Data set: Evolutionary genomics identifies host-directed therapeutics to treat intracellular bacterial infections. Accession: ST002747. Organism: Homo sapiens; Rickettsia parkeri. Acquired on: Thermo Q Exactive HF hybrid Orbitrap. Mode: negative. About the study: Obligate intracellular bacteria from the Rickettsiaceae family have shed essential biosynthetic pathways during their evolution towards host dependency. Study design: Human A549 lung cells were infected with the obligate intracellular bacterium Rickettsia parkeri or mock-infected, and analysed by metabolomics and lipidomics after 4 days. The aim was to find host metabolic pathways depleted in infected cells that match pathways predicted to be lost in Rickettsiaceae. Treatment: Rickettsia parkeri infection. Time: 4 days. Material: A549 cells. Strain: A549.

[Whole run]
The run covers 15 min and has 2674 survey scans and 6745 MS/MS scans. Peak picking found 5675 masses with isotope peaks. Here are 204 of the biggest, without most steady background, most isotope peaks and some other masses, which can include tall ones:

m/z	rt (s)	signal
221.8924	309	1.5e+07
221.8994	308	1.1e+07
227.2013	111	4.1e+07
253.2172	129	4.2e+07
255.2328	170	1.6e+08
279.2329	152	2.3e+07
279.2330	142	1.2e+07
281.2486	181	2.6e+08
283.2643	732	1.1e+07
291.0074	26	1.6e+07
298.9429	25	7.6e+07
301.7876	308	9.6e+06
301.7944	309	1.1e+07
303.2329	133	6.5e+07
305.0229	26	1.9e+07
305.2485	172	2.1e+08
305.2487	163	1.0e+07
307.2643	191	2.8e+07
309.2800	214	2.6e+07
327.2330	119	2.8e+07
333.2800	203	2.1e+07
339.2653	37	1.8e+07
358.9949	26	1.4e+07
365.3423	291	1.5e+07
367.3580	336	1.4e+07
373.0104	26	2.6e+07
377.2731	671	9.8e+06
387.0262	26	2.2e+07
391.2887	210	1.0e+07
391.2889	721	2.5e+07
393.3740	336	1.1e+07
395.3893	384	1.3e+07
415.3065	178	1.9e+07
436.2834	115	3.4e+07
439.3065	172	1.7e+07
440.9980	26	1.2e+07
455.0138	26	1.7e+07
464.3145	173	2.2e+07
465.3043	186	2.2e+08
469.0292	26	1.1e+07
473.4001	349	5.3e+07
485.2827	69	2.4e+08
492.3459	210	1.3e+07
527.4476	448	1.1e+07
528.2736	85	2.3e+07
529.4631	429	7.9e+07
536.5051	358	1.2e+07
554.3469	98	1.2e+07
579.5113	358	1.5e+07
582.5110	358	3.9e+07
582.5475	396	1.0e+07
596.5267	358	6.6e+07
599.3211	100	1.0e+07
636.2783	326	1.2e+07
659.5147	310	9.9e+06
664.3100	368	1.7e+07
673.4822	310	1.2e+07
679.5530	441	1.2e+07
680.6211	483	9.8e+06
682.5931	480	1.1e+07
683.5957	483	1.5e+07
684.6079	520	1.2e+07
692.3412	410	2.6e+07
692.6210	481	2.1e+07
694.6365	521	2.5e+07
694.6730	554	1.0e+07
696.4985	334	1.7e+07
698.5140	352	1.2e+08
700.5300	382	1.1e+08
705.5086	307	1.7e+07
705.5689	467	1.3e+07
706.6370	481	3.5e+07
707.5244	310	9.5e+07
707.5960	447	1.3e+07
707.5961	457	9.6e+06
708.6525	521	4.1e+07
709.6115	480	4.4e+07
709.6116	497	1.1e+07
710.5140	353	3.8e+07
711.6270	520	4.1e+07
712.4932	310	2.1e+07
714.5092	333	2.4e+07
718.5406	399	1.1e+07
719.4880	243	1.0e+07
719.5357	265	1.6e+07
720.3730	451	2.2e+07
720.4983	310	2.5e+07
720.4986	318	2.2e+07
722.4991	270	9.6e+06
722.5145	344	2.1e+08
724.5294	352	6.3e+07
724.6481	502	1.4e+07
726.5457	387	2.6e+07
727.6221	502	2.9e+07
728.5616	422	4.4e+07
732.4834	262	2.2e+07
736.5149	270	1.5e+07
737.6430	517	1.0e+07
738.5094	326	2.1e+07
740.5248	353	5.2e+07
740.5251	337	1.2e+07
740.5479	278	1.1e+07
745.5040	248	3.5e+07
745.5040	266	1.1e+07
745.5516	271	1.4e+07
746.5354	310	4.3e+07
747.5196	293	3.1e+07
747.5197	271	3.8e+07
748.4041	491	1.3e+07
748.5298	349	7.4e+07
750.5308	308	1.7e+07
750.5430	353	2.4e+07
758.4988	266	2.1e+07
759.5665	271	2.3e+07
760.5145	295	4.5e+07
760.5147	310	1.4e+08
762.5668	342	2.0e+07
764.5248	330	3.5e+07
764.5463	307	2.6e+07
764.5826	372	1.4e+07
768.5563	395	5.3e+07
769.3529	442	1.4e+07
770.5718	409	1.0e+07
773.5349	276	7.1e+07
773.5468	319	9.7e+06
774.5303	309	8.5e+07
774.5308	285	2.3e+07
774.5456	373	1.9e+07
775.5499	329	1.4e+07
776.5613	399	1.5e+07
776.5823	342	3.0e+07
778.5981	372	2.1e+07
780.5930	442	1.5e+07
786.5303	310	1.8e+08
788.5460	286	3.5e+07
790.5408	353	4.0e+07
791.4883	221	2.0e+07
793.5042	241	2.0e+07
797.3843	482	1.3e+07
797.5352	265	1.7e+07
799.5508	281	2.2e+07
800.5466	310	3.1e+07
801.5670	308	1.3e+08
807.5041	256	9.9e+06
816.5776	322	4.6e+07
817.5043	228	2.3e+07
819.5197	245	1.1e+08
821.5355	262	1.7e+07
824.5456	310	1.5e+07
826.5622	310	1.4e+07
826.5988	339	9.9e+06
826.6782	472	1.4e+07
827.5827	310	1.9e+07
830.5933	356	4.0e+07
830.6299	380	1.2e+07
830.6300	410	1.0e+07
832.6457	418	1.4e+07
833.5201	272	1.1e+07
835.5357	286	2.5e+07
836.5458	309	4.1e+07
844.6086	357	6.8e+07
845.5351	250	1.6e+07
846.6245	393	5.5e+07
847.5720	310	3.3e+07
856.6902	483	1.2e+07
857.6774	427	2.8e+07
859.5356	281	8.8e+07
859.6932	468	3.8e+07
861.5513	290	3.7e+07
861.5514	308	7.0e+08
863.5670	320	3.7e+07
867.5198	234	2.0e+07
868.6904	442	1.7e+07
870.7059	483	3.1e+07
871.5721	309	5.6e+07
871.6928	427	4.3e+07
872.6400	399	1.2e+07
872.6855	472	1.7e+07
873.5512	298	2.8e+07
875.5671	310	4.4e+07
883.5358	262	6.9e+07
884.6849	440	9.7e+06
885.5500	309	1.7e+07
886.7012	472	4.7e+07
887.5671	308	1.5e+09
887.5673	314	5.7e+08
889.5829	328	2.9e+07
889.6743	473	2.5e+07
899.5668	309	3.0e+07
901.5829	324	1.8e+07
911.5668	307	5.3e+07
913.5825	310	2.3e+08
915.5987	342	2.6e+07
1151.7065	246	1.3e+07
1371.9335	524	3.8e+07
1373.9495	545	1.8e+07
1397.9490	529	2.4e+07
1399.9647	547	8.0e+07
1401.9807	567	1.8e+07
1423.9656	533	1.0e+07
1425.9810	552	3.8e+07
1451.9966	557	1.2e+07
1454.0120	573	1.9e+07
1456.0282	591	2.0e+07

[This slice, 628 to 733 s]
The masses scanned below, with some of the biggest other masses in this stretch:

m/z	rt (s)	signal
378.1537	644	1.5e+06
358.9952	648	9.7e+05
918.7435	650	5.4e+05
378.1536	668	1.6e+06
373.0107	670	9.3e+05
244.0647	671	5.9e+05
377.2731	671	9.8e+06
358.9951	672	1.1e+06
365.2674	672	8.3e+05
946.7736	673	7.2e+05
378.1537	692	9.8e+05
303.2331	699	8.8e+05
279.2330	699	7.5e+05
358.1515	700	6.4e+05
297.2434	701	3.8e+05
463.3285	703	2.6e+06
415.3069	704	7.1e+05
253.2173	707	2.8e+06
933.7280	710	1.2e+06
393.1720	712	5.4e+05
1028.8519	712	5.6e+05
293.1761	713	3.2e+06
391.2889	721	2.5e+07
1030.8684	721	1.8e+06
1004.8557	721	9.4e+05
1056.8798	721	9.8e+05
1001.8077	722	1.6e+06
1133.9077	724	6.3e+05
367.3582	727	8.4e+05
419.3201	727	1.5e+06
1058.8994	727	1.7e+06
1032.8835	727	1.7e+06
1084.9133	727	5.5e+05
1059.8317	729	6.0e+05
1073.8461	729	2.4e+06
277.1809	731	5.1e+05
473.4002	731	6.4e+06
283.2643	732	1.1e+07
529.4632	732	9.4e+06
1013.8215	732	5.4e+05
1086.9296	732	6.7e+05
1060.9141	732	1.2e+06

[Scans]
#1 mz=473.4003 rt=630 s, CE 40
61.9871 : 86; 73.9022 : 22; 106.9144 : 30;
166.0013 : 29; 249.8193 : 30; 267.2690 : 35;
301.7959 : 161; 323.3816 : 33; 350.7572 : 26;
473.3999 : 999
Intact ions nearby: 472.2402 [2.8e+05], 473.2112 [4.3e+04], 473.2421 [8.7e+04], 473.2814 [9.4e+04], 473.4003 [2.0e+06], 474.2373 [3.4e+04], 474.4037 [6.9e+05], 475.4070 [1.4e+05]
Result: Ion formula probably C31H53O3-. A better scan would help confirm this.

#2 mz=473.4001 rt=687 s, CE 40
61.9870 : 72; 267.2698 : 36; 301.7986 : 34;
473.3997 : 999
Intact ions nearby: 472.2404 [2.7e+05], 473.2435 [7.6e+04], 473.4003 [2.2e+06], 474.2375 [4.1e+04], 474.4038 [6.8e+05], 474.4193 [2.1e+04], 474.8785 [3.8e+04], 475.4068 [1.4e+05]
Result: Ion formula probably C31H53O3-. A better scan would help confirm this.

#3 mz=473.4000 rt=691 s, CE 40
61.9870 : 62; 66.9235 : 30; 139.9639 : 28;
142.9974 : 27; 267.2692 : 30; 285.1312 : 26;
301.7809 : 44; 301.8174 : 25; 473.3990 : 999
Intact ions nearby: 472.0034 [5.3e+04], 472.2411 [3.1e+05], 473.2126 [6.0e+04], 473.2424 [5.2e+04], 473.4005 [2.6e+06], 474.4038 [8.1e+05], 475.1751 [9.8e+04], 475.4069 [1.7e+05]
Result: Ion formula probably C31H53O3-. A better scan would help confirm this.

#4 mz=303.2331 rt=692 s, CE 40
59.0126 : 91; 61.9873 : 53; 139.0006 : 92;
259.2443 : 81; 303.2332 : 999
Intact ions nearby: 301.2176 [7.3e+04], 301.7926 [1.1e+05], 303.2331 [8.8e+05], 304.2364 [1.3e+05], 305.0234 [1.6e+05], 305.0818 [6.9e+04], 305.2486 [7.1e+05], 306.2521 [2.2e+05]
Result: Ion formula probably C20H31O2-.

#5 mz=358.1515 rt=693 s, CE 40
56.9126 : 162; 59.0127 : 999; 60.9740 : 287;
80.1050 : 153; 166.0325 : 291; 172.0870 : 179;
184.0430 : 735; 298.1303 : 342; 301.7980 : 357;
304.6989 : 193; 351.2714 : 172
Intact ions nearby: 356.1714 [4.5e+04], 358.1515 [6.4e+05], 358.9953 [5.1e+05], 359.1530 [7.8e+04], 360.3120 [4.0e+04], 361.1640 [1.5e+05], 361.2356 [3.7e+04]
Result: Ion formula probably C16H24NO8-. Some main peaks are unassigned, so the spectrum may be mixed.

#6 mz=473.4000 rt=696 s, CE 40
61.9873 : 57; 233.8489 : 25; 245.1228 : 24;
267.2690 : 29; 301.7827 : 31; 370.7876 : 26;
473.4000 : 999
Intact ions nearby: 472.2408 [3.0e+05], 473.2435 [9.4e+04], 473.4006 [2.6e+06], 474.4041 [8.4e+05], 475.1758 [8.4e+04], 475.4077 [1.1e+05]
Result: Ion formula probably C31H53O3-. A better scan would help confirm this.

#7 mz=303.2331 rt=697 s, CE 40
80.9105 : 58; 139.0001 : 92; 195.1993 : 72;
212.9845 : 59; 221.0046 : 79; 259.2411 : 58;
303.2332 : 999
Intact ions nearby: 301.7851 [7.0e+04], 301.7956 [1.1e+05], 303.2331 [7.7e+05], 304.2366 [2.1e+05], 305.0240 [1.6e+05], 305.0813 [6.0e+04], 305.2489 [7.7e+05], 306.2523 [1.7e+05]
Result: Ion formula probably C20H31O2-. A better scan would help confirm this.

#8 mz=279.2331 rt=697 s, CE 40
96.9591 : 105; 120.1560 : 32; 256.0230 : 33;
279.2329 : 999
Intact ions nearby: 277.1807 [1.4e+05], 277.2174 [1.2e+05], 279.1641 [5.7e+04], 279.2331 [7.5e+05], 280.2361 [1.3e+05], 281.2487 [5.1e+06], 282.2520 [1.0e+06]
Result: Ion formula probably C18H31O2-. A better scan would help confirm this.

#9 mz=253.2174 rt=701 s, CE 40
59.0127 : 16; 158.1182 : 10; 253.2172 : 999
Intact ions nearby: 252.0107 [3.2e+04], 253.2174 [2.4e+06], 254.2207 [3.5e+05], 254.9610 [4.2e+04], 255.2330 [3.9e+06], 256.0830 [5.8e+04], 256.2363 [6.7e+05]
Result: Ion formula probably C16H29O2-. A better scan would help confirm this.

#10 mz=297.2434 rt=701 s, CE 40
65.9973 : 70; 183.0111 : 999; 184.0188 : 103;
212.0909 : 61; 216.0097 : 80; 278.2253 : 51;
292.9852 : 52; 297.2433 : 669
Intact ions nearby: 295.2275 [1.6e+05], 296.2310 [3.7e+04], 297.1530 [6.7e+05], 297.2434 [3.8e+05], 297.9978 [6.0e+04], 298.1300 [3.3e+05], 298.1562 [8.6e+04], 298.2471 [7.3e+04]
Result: Ion formula C18H33O3-; adduct and structure open. A better scan would help confirm this. The spectrum may be mixed.

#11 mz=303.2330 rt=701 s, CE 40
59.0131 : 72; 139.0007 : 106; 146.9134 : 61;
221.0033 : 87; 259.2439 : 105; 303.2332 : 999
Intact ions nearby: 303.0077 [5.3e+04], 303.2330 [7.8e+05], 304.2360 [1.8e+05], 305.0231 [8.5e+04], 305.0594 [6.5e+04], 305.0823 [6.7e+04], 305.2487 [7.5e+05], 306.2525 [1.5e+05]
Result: Ion formula probably C20H31O2-.

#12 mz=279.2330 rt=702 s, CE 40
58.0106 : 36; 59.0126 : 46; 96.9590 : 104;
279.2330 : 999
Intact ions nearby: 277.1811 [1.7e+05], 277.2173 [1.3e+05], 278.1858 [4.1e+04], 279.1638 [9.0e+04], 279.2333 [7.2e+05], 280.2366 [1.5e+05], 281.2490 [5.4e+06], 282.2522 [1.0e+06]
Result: Ion formula C18H31O2-; adduct and structure open. A better scan would help confirm this.

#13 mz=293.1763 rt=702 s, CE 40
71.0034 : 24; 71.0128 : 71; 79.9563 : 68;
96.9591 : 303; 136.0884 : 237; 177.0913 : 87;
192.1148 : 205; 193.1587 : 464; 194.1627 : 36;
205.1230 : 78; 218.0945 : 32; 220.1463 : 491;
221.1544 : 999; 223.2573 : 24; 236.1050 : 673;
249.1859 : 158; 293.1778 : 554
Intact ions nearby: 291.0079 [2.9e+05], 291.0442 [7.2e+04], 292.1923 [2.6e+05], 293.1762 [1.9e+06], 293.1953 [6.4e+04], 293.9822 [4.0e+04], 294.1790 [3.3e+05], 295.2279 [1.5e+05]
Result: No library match. Candidate ion formulas, none certain: C17H25O4-, score 0.91. Under C17H25O4-: fragment formulas: 249.1859 C16H25O2-, 221.1544 C14H21O2-, 205.1230 C13H17O2-, 193.1587 C13H21O-, 177.0913 C11H13O2-, 71.0128 C3H3O2-. Neutral losses: CO2 to 249.1859.

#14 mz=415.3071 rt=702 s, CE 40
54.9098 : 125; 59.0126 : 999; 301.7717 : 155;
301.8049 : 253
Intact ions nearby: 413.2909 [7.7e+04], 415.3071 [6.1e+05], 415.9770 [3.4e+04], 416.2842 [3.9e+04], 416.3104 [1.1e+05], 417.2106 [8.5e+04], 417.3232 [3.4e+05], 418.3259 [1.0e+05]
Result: Ion formula probably C23H43O6-. A better scan would help confirm this.

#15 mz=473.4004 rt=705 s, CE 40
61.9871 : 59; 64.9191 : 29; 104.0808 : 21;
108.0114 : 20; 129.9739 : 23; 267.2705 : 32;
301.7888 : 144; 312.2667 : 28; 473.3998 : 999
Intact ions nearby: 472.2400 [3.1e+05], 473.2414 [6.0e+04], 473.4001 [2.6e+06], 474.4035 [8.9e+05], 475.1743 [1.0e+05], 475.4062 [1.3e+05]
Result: Ion formula probably C31H53O3-. A better scan would help confirm this.

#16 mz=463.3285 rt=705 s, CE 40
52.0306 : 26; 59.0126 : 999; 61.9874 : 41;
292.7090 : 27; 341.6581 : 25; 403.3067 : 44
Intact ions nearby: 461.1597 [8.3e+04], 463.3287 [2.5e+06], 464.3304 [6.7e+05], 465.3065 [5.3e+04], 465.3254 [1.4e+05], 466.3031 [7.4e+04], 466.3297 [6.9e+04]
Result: Ion formula probably C24H47O8-. A better scan would help confirm this.

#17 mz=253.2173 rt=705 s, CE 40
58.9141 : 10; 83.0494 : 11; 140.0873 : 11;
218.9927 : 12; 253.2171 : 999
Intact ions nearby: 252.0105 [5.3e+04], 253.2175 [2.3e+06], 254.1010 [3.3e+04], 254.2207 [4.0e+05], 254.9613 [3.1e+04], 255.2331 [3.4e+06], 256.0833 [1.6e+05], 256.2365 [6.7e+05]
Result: Ion formula probably C16H29O2-. A better scan would help confirm this.

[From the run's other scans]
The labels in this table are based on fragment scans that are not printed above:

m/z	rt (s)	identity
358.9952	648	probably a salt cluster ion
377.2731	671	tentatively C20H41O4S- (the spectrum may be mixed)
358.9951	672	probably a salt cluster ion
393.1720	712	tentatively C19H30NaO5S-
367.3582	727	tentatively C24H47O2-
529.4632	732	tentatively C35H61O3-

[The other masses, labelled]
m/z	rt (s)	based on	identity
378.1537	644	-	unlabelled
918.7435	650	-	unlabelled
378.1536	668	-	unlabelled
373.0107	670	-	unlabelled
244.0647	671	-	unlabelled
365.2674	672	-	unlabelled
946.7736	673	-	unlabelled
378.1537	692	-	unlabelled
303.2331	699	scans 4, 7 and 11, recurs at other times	tentatively C20H31O2- (perhaps background, or a peak's tail)
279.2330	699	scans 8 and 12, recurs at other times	tentatively C18H31O2- (perhaps background, or a peak's tail)
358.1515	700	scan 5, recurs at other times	tentatively C16H24NO8- (the spectrum may be mixed) (perhaps background, or a peak's tail)
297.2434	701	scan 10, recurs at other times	probably C18H33O3- (the spectrum may be mixed) (perhaps background, or a peak's tail)
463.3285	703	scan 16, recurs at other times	tentatively C24H47O8- (perhaps background, or a peak's tail)
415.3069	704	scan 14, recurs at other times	tentatively C23H43O6- (perhaps background, or a peak's tail)
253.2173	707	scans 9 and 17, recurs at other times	tentatively C16H29O2- (perhaps background, or a peak's tail)
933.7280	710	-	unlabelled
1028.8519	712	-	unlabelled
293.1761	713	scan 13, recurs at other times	unlabelled (perhaps background, or a peak's tail)
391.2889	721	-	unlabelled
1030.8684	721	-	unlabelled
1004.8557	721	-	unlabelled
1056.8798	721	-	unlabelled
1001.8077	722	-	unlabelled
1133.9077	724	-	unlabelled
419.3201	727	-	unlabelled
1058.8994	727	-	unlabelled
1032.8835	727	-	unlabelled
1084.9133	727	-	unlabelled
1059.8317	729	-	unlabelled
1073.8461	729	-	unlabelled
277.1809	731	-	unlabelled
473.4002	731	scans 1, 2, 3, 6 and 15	tentatively C31H53O3-
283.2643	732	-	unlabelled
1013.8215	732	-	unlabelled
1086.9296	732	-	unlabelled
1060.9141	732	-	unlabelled